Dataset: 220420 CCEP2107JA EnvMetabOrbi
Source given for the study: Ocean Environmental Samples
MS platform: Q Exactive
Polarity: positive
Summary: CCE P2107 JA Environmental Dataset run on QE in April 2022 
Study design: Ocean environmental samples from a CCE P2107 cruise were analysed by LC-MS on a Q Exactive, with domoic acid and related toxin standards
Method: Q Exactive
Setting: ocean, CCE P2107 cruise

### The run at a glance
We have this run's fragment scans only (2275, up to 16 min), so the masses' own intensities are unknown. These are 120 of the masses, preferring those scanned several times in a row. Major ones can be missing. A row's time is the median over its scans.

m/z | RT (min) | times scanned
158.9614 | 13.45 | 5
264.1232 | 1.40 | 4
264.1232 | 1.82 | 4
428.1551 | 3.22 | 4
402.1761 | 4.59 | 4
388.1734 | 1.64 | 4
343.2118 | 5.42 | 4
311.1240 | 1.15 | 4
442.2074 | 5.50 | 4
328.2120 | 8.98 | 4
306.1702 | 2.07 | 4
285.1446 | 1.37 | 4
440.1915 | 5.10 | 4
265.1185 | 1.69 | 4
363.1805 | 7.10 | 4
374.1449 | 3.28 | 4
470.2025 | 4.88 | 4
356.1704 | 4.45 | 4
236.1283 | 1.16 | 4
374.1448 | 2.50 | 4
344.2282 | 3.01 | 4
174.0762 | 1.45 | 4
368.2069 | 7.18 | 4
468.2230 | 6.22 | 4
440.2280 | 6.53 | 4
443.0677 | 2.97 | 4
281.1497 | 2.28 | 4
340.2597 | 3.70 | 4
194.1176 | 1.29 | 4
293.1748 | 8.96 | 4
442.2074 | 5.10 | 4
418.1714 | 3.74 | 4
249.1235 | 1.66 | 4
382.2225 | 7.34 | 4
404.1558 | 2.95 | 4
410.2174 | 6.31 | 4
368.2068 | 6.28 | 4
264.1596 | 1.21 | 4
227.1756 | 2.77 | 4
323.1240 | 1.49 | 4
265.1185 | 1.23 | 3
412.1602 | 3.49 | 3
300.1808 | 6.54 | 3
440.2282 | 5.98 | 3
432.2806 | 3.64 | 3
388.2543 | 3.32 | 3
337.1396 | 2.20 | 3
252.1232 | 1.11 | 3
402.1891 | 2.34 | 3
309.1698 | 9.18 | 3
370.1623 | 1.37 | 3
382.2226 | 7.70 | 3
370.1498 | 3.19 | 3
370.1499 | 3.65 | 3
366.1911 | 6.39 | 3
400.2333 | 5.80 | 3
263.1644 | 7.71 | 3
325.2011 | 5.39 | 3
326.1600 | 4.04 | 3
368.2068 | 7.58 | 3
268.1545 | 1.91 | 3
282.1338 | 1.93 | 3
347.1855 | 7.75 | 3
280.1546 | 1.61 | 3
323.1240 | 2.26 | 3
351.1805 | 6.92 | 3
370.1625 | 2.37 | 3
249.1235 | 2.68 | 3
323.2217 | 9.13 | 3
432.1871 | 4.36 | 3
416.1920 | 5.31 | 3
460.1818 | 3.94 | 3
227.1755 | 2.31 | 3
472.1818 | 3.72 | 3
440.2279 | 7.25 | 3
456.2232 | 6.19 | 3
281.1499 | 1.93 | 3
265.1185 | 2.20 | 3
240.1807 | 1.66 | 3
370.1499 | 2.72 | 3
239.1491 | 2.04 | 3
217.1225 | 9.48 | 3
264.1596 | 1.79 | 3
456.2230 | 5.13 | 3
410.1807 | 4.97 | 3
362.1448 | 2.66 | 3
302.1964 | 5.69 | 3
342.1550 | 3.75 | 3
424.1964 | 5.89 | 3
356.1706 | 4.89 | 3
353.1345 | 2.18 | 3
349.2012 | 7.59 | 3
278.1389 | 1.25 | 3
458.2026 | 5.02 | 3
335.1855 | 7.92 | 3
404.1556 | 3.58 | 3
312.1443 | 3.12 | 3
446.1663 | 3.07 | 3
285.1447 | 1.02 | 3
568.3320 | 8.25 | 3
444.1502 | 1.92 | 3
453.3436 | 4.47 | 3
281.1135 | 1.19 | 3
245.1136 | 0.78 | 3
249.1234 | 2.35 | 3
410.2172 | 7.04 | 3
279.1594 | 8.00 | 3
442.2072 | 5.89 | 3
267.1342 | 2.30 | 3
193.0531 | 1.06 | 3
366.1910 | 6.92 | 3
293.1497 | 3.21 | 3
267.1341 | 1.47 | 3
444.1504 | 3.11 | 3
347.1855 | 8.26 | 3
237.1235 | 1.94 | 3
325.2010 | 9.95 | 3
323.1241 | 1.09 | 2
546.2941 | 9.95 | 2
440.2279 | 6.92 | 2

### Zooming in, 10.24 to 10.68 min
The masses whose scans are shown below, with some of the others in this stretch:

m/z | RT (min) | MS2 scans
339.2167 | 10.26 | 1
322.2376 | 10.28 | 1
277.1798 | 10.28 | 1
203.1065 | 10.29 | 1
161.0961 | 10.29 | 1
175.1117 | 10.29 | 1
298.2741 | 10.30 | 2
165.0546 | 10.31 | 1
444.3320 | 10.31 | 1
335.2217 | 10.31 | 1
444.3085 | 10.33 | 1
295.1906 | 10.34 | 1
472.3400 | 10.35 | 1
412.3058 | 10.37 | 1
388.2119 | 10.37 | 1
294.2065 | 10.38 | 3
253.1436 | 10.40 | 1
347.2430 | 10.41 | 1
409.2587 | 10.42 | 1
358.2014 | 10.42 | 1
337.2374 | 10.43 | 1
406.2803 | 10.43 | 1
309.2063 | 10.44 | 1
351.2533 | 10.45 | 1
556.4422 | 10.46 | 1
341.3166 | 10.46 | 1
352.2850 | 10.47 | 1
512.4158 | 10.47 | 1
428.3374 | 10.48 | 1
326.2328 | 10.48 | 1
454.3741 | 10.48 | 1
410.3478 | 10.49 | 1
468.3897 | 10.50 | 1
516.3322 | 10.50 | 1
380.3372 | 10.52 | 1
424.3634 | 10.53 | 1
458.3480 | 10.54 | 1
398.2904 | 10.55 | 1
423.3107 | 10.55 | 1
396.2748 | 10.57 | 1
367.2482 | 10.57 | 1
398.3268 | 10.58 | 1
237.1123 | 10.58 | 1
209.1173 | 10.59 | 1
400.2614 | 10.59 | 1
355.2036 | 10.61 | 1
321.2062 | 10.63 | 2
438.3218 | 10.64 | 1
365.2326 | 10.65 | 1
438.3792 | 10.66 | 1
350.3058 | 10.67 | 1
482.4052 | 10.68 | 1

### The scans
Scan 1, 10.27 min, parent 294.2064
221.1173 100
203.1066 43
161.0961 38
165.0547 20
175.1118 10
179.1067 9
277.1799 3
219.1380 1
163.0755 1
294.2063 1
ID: Composition C17H28NO3+; not identified further. Class: Benzene and substituted derivatives.
Assigned peaks:
  161.0961 C11H13O+ (loss of C6H15NO2)
  165.0547 C9H9O3+ (loss of C8H19N)
  175.1118 C12H15O+ (loss of C5H13NO2)
  179.1067 C11H15O2+ (loss of C6H13NO)
  221.1173 C13H17O3+ (loss of C4H11N)
  294.2063 C17H28NO3+ precursor

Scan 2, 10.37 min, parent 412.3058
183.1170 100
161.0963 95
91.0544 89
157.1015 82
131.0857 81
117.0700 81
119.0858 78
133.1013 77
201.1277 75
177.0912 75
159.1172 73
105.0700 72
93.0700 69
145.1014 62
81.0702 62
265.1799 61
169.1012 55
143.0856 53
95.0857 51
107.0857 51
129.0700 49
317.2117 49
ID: Composition C23H42NO5+; not identified further.
Assigned peaks:
  81.0702 C6H9+
  91.0544 C7H7+
  93.0700 C7H9+
  95.0857 C7H11+
  105.0700 C8H9+
  107.0857 C8H11+
  117.0700 C9H9+
  119.0858 C9H11+
  129.0700 C10H9+
  131.0857 C10H11+
  133.1013 C10H13+
  143.0856 C11H11+
  145.1014 C11H13+
  157.1015 C12H13+
  159.1172 C12H15+
  161.0963 C11H13O+
  169.1012 C13H13+
  177.0912 C11H13O2+
  183.1170 C14H15+
  201.1277 C14H17O+
  265.1799 C16H25O3+ (loss of C7H17NO2)
  317.2117 C20H29O3+

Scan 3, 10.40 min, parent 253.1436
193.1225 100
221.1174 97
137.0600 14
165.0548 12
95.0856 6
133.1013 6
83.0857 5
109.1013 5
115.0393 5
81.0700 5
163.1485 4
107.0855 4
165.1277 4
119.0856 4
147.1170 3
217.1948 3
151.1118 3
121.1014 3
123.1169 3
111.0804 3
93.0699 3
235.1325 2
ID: Composition C14H21O4+; not identified further.
Assigned peaks:
  81.0700 C6H9+ (loss of C8H12O4)
  83.0857 C6H11+ (loss of C8H10O4)
  95.0856 C7H11+ (loss of C7H10O4)
  109.1013 C8H13+ (loss of C6H8O4)
  115.0393 C5H7O3+ (loss of C9H14O)
  133.1013 C10H13+ (loss of C4H8O4)
  137.0600 C8H9O2+ (loss of C6H12O2)
  165.0548 C9H9O3+ (loss of C5H12O)
  193.1225 C12H17O2+ (loss of C2H4O2)
  221.1174 C13H17O3+ (loss of CH4O)

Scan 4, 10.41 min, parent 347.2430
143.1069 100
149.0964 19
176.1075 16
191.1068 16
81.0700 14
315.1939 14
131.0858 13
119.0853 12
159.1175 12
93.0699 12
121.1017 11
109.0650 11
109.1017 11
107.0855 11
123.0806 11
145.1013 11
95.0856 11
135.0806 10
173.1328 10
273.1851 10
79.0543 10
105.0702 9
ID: Ion formula probably C18H35O6+.
Assigned peaks:
  79.0543 C6H7+
  81.0700 C6H9+
  93.0699 C7H9+
  95.0856 C7H11+
  105.0702 C8H9+
  107.0855 C8H11+
  109.0650 C7H9O+
  109.1017 C8H13+
  119.0853 C9H11+
  121.1017 C9H13+
  123.0806 C8H11O+
  131.0858 C10H11+
  135.0806 C9H11O+
  143.1069 C8H15O2+
  145.1013 C11H13+
  149.0964 C10H13O+
  159.1175 C12H15+
  173.1328 C13H17+
Chance of each structure for C18H34O6 [M+H]+:
  13% CCC(CC)C(=O)OCCOCCOCCOC(=O)C(CC)CC
  87% other

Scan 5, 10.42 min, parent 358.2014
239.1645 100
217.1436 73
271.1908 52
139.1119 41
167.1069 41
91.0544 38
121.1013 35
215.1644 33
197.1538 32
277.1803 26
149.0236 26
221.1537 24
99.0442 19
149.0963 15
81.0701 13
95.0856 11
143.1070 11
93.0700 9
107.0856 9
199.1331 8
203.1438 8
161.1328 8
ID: Composition C21H28NO4+; not identified further.
Assigned peaks:
  81.0701 C6H9+
  91.0544 C7H7+
  93.0700 C7H9+
  95.0856 C7H11+
  99.0442 C5H7O2+
  107.0856 C8H11+
  121.1013 C9H13+
  139.1119 C9H15O+
  143.1070 C8H15O2+
  149.0236 C8H5O3+
  149.0963 C10H13O+
  161.1328 C12H17+ (loss of C9H11NO4)
  167.1069 C10H15O2+ (loss of C11H13NO2)
  197.1538 C12H21O2+ (loss of C9H7NO2)
  199.1331 C11H19O3+ (loss of C10H9NO)
  203.1438 C14H19O+ (loss of C7H9NO3)
  215.1644 C12H23O3+ (loss of C9H5NO)
  217.1436 C11H21O4+ (loss of C10H7N)
  221.1537 C14H21O2+ (loss of C7H7NO2)
  239.1645 C14H23O3+ (loss of C7H5NO)
  277.1803 C17H25O3+ (loss of C4H3NO)

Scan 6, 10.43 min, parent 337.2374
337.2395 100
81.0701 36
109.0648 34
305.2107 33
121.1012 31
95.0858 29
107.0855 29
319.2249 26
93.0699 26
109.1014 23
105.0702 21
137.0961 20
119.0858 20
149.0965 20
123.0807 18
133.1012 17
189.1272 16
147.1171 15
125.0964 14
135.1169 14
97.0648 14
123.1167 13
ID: Composition C20H33O4+; not identified further.
Assigned peaks:
  81.0701 C6H9+
  93.0699 C7H9+
  95.0858 C7H11+
  97.0648 C6H9O+
  105.0702 C8H9+
  107.0855 C8H11+
  109.0648 C7H9O+
  109.1014 C8H13+
  119.0858 C9H11+
  121.1012 C9H13+
  123.0807 C8H11O+
  123.1167 C9H15+
  125.0964 C8H13O+
  133.1012 C10H13+
  135.1169 C10H15+
  137.0961 C9H13O+
  147.1171 C11H15+ (loss of C9H18O4)
  149.0965 C10H13O+ (loss of C10H20O3)
  189.1272 C13H17O+ (loss of C7H16O3)
  305.2107 C19H29O3+ (loss of CH4O)
  337.2395 C20H33O4+ precursor

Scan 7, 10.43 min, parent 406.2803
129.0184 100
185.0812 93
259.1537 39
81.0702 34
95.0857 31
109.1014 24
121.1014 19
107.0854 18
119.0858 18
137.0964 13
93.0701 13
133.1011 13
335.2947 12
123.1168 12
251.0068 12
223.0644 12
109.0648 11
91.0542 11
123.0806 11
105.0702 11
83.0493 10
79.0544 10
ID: C20H40NO7+; most likely C20H36O7 as [M+NH4]+. No structure assigned.
Assigned peaks:
  79.0544 C6H7+
  81.0702 C6H9+
  83.0493 C5H7O+
  91.0542 C7H7+
  93.0701 C7H9+
  95.0857 C7H11+
  105.0702 C8H9+
  107.0854 C8H11+
  109.0648 C7H9O+
  109.1014 C8H13+
  119.0858 C9H11+
  121.1014 C9H13+
  123.0806 C8H11O+
  123.1168 C9H15+
  129.0184 C5H5O4+
  133.1011 C10H13+
  137.0964 C9H13O+
  185.0812 C9H13O4+
  259.1537 C13H23O5+ (loss of C7H17NO2)

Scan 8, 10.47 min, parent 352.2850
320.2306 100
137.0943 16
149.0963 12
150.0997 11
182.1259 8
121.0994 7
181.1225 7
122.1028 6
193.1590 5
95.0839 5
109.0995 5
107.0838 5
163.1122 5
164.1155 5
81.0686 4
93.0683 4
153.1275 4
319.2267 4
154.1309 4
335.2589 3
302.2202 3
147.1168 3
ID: Ion formula probably C21H38NO3+. Much of the strong signal is not assigned to this ion.

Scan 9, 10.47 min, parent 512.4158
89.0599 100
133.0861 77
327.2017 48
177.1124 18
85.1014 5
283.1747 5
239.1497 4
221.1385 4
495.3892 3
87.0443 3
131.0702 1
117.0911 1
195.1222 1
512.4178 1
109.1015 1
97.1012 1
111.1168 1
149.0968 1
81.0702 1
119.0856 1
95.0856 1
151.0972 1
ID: Level 3: related to the [M+NH4]+ ion of Polidocanol, CCCCCCCCCCCCOCCOCCOCCOCCOCCOCCOCCOCCOCCO, with -C4H8O2 (-88.0524 Da). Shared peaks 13, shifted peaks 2. Ion C26H58NO8+, neutral C26H54O8. The formula is firmer than the structure.
Assigned peaks:
  85.1014 C6H13+
  87.0443 C4H7O2+
  89.0599 C4H9O2+
  97.1012 C7H13+
  111.1168 C8H15+
  117.0911 C6H13O2+
  131.0702 C6H11O3+
  133.0861 C6H13O3+
  151.0972 C6H15O4+
  177.1124 C8H17O4+
  195.1222 C8H19O5+
  221.1385 C10H21O5+
  239.1497 C10H23O6+
  283.1747 C12H27O7+
  327.2017 C14H31O8+ (loss of C12H27N)
  495.3892 C26H55O8+ (loss of NH3)
  512.4178 C26H58NO8+ precursor

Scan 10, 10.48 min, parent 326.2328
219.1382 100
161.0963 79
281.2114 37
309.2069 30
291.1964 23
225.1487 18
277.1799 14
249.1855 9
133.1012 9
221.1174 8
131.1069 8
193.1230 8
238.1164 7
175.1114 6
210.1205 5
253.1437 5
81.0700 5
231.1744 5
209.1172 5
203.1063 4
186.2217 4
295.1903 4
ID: C18H32NO4+; most likely C18H28O4 as [M+NH4]+. No structure assigned.
Assigned peaks:
  81.0700 C6H9+
  131.1069 C7H15O2+ (loss of C11H17NO2)
  133.1012 C10H13+ (loss of C8H19NO4)
  161.0963 C11H13O+
  175.1114 C12H15O+
  186.2217 C12H28N+ (loss of C6H4O4)
  193.1230 C12H17O2+ (loss of C6H15NO2)
  209.1172 C12H17O3+ (loss of C6H15NO)
  225.1487 C13H21O3+ (loss of C5H11NO)
  231.1744 C16H23O+
  249.1855 C16H25O2+ (loss of C2H7NO2)
  253.1437 C14H21O4+ (loss of C4H11N)
  277.1799 C17H25O3+
  281.2114 C17H29O3+ (loss of CH3NO)
  291.1964 C18H27O3+ (loss of H2O + NH3)
  309.2069 C18H29O4+ (loss of NH3)

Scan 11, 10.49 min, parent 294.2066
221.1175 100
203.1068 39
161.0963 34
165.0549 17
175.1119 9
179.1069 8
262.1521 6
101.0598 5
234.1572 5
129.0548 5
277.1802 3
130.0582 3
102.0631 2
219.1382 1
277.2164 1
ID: Composition C17H28NO3+; not identified further.
Assigned peaks:
  101.0598 C5H9O2+ (loss of C12H19NO)
  129.0548 C6H9O3+ (loss of C11H19N)
  161.0963 C11H13O+ (loss of C6H15NO2)
  165.0549 C9H9O3+ (loss of C8H19N)
  175.1119 C12H15O+ (loss of C5H13NO2)
  179.1069 C11H15O2+ (loss of C6H13NO)
  221.1175 C13H17O3+ (loss of C4H11N)

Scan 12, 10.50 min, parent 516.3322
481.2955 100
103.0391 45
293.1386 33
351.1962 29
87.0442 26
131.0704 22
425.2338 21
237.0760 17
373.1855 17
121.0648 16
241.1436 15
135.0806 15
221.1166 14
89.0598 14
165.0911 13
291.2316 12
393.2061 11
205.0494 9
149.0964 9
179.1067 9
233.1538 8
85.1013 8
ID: C30H46NO6+; most likely C30H42O6 as [M+NH4]+. No structure assigned. Class: Benzene and substituted derivatives.
Assigned peaks:
  85.1013 C6H13+
  87.0442 C4H7O2+
  103.0391 C4H7O3+
  121.0648 C8H9O+
  131.0704 C6H11O3+
  135.0806 C9H11O+
  149.0964 C10H13O+
  165.0911 C10H13O2+
  179.1067 C11H15O2+
  205.0494 C11H9O4+
  221.1166 C13H17O3+
  233.1538 C15H21O2+
  237.0760 C12H13O5+
  241.1436 C13H21O4+
  291.2316 C19H31O2+
  293.1386 C16H21O5+
  481.2955 C30H41O5+ (loss of H2O + NH3)

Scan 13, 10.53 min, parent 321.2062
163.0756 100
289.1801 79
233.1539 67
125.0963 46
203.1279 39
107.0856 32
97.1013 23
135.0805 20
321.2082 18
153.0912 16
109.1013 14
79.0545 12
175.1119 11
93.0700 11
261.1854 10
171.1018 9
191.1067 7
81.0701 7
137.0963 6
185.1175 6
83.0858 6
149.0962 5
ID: Composition C19H29O4+; not identified further.
Assigned peaks:
  79.0545 C6H7+
  81.0701 C6H9+
  83.0858 C6H11+
  93.0700 C7H9+
  97.1013 C7H13+
  107.0856 C8H11+
  109.1013 C8H13+
  125.0963 C8H13O+ (loss of C11H16O3)
  135.0805 C9H11O+ (loss of C10H18O3)
  137.0963 C9H13O+ (loss of C10H16O3)
  149.0962 C10H13O+ (loss of C9H16O3)
  153.0912 C9H13O2+ (loss of C10H16O2)
  163.0756 C10H11O2+ (loss of C9H18O2)
  171.1018 C9H15O3+ (loss of C10H14O)
  175.1119 C12H15O+ (loss of C7H14O3)
  185.1175 C10H17O3+ (loss of C9H12O)
  191.1067 C12H15O2+ (loss of C7H14O2)
  203.1279 C10H19O4+ (loss of C9H10)
  233.1539 C15H21O2+ (loss of C4H8O2)
  261.1854 C17H25O2+ (loss of C2H4O2)
  289.1801 C18H25O3+ (loss of CH4O)
  321.2082 C19H29O4+ precursor

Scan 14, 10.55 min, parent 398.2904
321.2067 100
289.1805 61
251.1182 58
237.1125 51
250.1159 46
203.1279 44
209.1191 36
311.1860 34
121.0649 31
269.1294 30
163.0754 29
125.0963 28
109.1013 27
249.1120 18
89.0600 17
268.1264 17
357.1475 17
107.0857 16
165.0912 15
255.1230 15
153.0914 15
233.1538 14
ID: Ion formula probably C22H40NO5+.
Assigned peaks:
  107.0857 C8H11+
  109.1013 C8H13+
  121.0649 C8H9O+
  125.0963 C8H13O+
  153.0914 C9H13O2+
  163.0754 C10H11O2+
  165.0912 C10H13O2+
  203.1279 C10H19O4+ (loss of C12H21NO)
  209.1191 C15H15N+•
  255.1230 C13H19O5+ (loss of C9H21N)
  311.1860 C17H27O5+ (loss of C5H13N)
  321.2067 C19H29O4+

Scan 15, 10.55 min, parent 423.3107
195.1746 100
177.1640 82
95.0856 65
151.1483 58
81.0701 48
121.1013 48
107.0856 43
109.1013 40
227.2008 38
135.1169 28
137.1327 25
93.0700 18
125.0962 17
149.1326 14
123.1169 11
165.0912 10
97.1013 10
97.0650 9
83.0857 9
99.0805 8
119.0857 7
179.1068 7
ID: Composition C25H43O5+; not identified further.
Assigned peaks:
  81.0701 C6H9+
  83.0857 C6H11+
  93.0700 C7H9+
  95.0856 C7H11+
  97.0650 C6H9O+
  97.1013 C7H13+
  99.0805 C6H11O+
  107.0856 C8H11+
  109.1013 C8H13+
  119.0857 C9H11+
  121.1013 C9H13+
  123.1169 C9H15+
  125.0962 C8H13O+
  135.1169 C10H15+
  137.1327 C10H17+
  149.1326 C11H17+
  151.1483 C11H19+
  165.0912 C10H13O2+
  177.1640 C13H21+
  179.1068 C11H15O2+
  195.1746 C13H23O+
  227.2008 C14H27O2+ (loss of C11H16O3)

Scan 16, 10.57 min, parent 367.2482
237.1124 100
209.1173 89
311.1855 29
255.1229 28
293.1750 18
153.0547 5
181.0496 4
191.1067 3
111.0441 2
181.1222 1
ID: Ion formula probably C21H35O5+.
Assigned peaks:
  153.0547 C8H9O3+
  209.1173 C12H17O3+ (loss of C9H18O2)
  237.1124 C13H17O4+ (loss of C8H18O)
  255.1229 C13H19O5+ (loss of C8H16)
  293.1750 C17H25O4+ (loss of C4H10O)
  311.1855 C17H27O5+ (loss of C4H8)

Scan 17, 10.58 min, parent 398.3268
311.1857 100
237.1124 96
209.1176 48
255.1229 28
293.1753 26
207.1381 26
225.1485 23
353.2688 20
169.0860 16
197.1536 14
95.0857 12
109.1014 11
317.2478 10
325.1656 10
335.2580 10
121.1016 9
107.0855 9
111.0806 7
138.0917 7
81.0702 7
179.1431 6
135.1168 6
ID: Losses from the precursor: C2H7N to 353.2688. Small ions: 169.0860 C9H13O3+, 138.0917 C8H12NO+, 135.1168 C10H15+, 121.1016 C9H13+, 111.0806 C7H11O+, 109.1014 C8H13+, 107.0855 C8H11+, 95.0857 C7H11+, 81.0702 C6H9+. No formula scored well. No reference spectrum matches.

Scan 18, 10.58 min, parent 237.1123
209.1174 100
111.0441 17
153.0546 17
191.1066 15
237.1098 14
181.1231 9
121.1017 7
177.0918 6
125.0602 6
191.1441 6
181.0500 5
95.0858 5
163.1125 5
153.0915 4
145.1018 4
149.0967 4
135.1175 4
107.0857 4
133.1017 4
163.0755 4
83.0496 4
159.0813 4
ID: Composition C13H17O4+; not identified further.
Assigned peaks:
  95.0858 C7H11+ (loss of C6H6O4)
  107.0857 C8H11+ (loss of C5H6O4)
  111.0441 C6H7O2+ (loss of C7H10O2)
  121.1017 C9H13+ (loss of C4H4O4)
  125.0602 C7H9O2+ (loss of C6H8O2)
  135.1175 C10H15+ (loss of C3H2O4)
  145.1018 C11H13+ (loss of C2H4O4)
  149.0967 C10H13O+ (loss of C3H4O3)
  153.0546 C8H9O3+ (loss of C5H8O)
  153.0915 C9H13O2+ (loss of C4H4O2)
  163.1125 C11H15O+ (loss of C2H2O3)
  177.0918 C11H13O2+ (loss of C2H4O2)
  181.0500 C9H9O4+ (loss of C4H8)
  181.1231 C11H17O2+ (loss of C2O2)
  191.1066 C12H15O2+ (loss of CH2O2)
  209.1174 C12H17O3+ (loss of CO)
  237.1098 C13H17O4+ precursor

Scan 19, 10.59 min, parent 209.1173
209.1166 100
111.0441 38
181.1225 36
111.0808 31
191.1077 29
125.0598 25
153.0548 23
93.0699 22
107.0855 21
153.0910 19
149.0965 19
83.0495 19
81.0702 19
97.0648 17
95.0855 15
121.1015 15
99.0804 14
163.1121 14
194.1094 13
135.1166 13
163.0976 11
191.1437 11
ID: Composition C12H17O3+; not identified further.
Assigned peaks:
  81.0702 C6H9+ (loss of C6H8O3)
  83.0495 C5H7O+ (loss of C7H10O2)
  93.0699 C7H9+ (loss of C5H8O3)
  95.0855 C7H11+ (loss of C5H6O3)
  97.0648 C6H9O+ (loss of C6H8O2)
  99.0804 C6H11O+ (loss of C6H6O2)
  107.0855 C8H11+ (loss of C4H6O3)
  111.0441 C6H7O2+ (loss of C6H10O)
  111.0808 C7H11O+ (loss of C5H6O2)
  121.1015 C9H13+ (loss of C3H4O3)
  125.0598 C7H9O2+ (loss of C5H8O)
  135.1166 C10H15+ (loss of C2H2O3)
  149.0965 C10H13O+ (loss of C2H4O2)
  153.0548 C8H9O3+ (loss of C4H8)
  153.0910 C9H13O2+ (loss of C3H4O)
  163.1121 C11H15O+ (loss of CH2O2)
  181.1225 C11H17O2+ (loss of CO)
  191.1077 C12H15O2+ (loss of H2O)
  209.1166 C12H17O3+ precursor

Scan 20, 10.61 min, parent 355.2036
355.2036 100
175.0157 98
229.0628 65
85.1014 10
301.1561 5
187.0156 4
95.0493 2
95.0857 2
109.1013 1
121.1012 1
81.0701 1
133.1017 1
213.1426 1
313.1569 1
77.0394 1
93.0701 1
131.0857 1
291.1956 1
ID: C19H32O4P+; most likely C19H31O4P as [M+H]+. No structure assigned. Class: Organic phosphoric acids and derivatives.
Assigned peaks:
  85.1014 C6H13+
  175.0157 C6H8O4P+ (loss of C13H24)
  229.0628 C10H14O4P+ (loss of C9H18)
  301.1561 C15H26O4P+ (loss of C4H6)
  355.2036 C19H32O4P+ precursor

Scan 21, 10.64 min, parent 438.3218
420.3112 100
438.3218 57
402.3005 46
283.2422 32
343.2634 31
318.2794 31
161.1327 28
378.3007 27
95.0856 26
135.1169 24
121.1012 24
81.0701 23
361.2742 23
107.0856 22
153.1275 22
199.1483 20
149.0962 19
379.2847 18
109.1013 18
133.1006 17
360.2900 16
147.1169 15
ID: Composition C25H44NO5+; not identified further.
Assigned peaks:
  81.0701 C6H9+
  95.0856 C7H11+
  107.0856 C8H11+
  109.1013 C8H13+
  121.1012 C9H13+
  133.1006 C10H13+
  135.1169 C10H15+
  147.1169 C11H15+
  149.0962 C10H13O+
  153.1275 C10H17O+
  161.1327 C12H17+
  199.1483 C15H19+
  318.2794 C21H36NO+ (loss of C4H8O4)
  343.2634 C23H35O2+
  360.2900 C23H38NO2+ (loss of C2H6O3)
  361.2742 C23H37O3+ (loss of C2H7NO2)
  378.3007 C23H40NO3+ (loss of C2H4O2)
  379.2847 C23H39O4+ (loss of C2H5NO)
  402.3005 C25H40NO3+ (loss of 2 H2O)
  420.3112 C25H42NO4+ (loss of H2O)
  438.3218 C25H44NO5+ precursor

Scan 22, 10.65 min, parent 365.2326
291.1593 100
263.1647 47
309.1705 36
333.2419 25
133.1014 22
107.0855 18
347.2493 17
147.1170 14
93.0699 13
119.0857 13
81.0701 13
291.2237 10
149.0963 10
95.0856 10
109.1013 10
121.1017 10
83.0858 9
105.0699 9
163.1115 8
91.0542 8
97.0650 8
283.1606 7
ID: Composition C21H33O5+; not identified further.
Assigned peaks:
  81.0701 C6H9+
  83.0858 C6H11+
  91.0542 C7H7+
  93.0699 C7H9+
  95.0856 C7H11+
  97.0650 C6H9O+
  105.0699 C8H9+
  107.0855 C8H11+
  109.1013 C8H13+
  119.0857 C9H11+
  121.1017 C9H13+
  133.1014 C10H13+
  147.1170 C11H15+
  149.0963 C10H13O+
  163.1115 C11H15O+
  263.1647 C16H23O3+ (loss of C5H10O2)
  291.1593 C17H23O4+ (loss of C4H10O)
  309.1705 C17H25O5+ (loss of C4H8)

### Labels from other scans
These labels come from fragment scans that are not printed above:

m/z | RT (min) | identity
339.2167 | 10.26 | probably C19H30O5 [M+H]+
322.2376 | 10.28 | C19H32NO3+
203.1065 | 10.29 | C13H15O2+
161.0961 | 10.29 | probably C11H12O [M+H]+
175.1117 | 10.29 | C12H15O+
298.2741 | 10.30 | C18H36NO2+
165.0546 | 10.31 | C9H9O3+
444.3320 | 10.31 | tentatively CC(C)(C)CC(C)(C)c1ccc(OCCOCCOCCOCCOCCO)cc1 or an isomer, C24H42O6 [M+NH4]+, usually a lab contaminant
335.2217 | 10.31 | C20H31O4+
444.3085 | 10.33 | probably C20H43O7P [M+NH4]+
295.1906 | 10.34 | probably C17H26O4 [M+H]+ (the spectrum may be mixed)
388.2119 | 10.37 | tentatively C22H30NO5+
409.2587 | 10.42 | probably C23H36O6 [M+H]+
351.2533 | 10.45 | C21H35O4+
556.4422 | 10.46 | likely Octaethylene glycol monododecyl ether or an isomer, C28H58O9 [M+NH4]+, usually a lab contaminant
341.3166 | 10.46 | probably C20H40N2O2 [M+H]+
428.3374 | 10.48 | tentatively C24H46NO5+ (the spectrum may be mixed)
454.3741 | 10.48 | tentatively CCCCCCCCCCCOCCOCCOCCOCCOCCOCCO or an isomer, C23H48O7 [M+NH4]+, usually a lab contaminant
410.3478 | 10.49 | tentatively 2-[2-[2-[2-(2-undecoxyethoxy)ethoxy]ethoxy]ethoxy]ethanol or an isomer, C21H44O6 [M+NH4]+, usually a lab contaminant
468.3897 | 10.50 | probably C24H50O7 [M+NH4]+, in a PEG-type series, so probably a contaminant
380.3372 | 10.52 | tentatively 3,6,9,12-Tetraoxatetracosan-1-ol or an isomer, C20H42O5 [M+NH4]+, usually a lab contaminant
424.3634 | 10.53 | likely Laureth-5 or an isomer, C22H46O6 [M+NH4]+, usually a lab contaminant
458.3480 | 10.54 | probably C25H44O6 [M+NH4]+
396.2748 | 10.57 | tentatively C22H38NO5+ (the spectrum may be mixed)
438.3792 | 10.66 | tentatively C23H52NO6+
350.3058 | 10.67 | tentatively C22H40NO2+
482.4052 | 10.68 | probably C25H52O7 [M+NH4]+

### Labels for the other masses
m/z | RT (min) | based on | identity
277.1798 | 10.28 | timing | probably [M+H-H2O]+ of the molecule that gives 295.1906 (C17H26O4)
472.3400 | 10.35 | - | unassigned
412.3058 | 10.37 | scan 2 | C23H42NO5+
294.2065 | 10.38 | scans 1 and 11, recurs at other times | C17H28NO3+ (perhaps background, or a peak's tail)
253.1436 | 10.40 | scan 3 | C14H21O4+
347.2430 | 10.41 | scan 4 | tentatively C18H35O6+
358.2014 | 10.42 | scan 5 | C21H28NO4+
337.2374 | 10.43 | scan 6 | C20H33O4+
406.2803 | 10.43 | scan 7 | probably C20H36O7 [M+NH4]+
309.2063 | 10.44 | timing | probably [M+H]+ of the molecule that gives 326.2328 (C18H28O4)
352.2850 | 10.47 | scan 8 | tentatively C21H38NO3+ (the spectrum may be mixed)
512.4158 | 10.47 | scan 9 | probably C26H54O8 [M+NH4]+, in a PEG-type series, so probably a contaminant
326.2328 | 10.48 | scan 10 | probably C18H28O4 [M+NH4]+
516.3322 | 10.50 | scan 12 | probably C30H42O6 [M+NH4]+
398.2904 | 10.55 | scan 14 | tentatively C22H40NO5+
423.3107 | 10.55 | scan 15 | C25H43O5+
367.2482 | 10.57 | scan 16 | tentatively C21H35O5+
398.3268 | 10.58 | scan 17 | unassigned
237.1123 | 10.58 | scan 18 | C13H17O4+
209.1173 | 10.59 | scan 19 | C12H17O3+
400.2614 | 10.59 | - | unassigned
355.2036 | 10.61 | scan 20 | probably C19H31O4P [M+H]+
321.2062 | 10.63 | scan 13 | C19H29O4+
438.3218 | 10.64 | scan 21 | C25H44NO5+
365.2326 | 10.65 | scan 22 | C21H33O5+

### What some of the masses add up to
- At 10.34 min, 2 masses probably come from one molecule, C17H26O4: 295.1906 [M+H]+ and 277.1798 [M+H-H2O]+.
- At 10.48 min, 2 masses probably come from one molecule, C18H28O4: 326.2328 [M+NH4]+ and 309.2063 [M+H]+.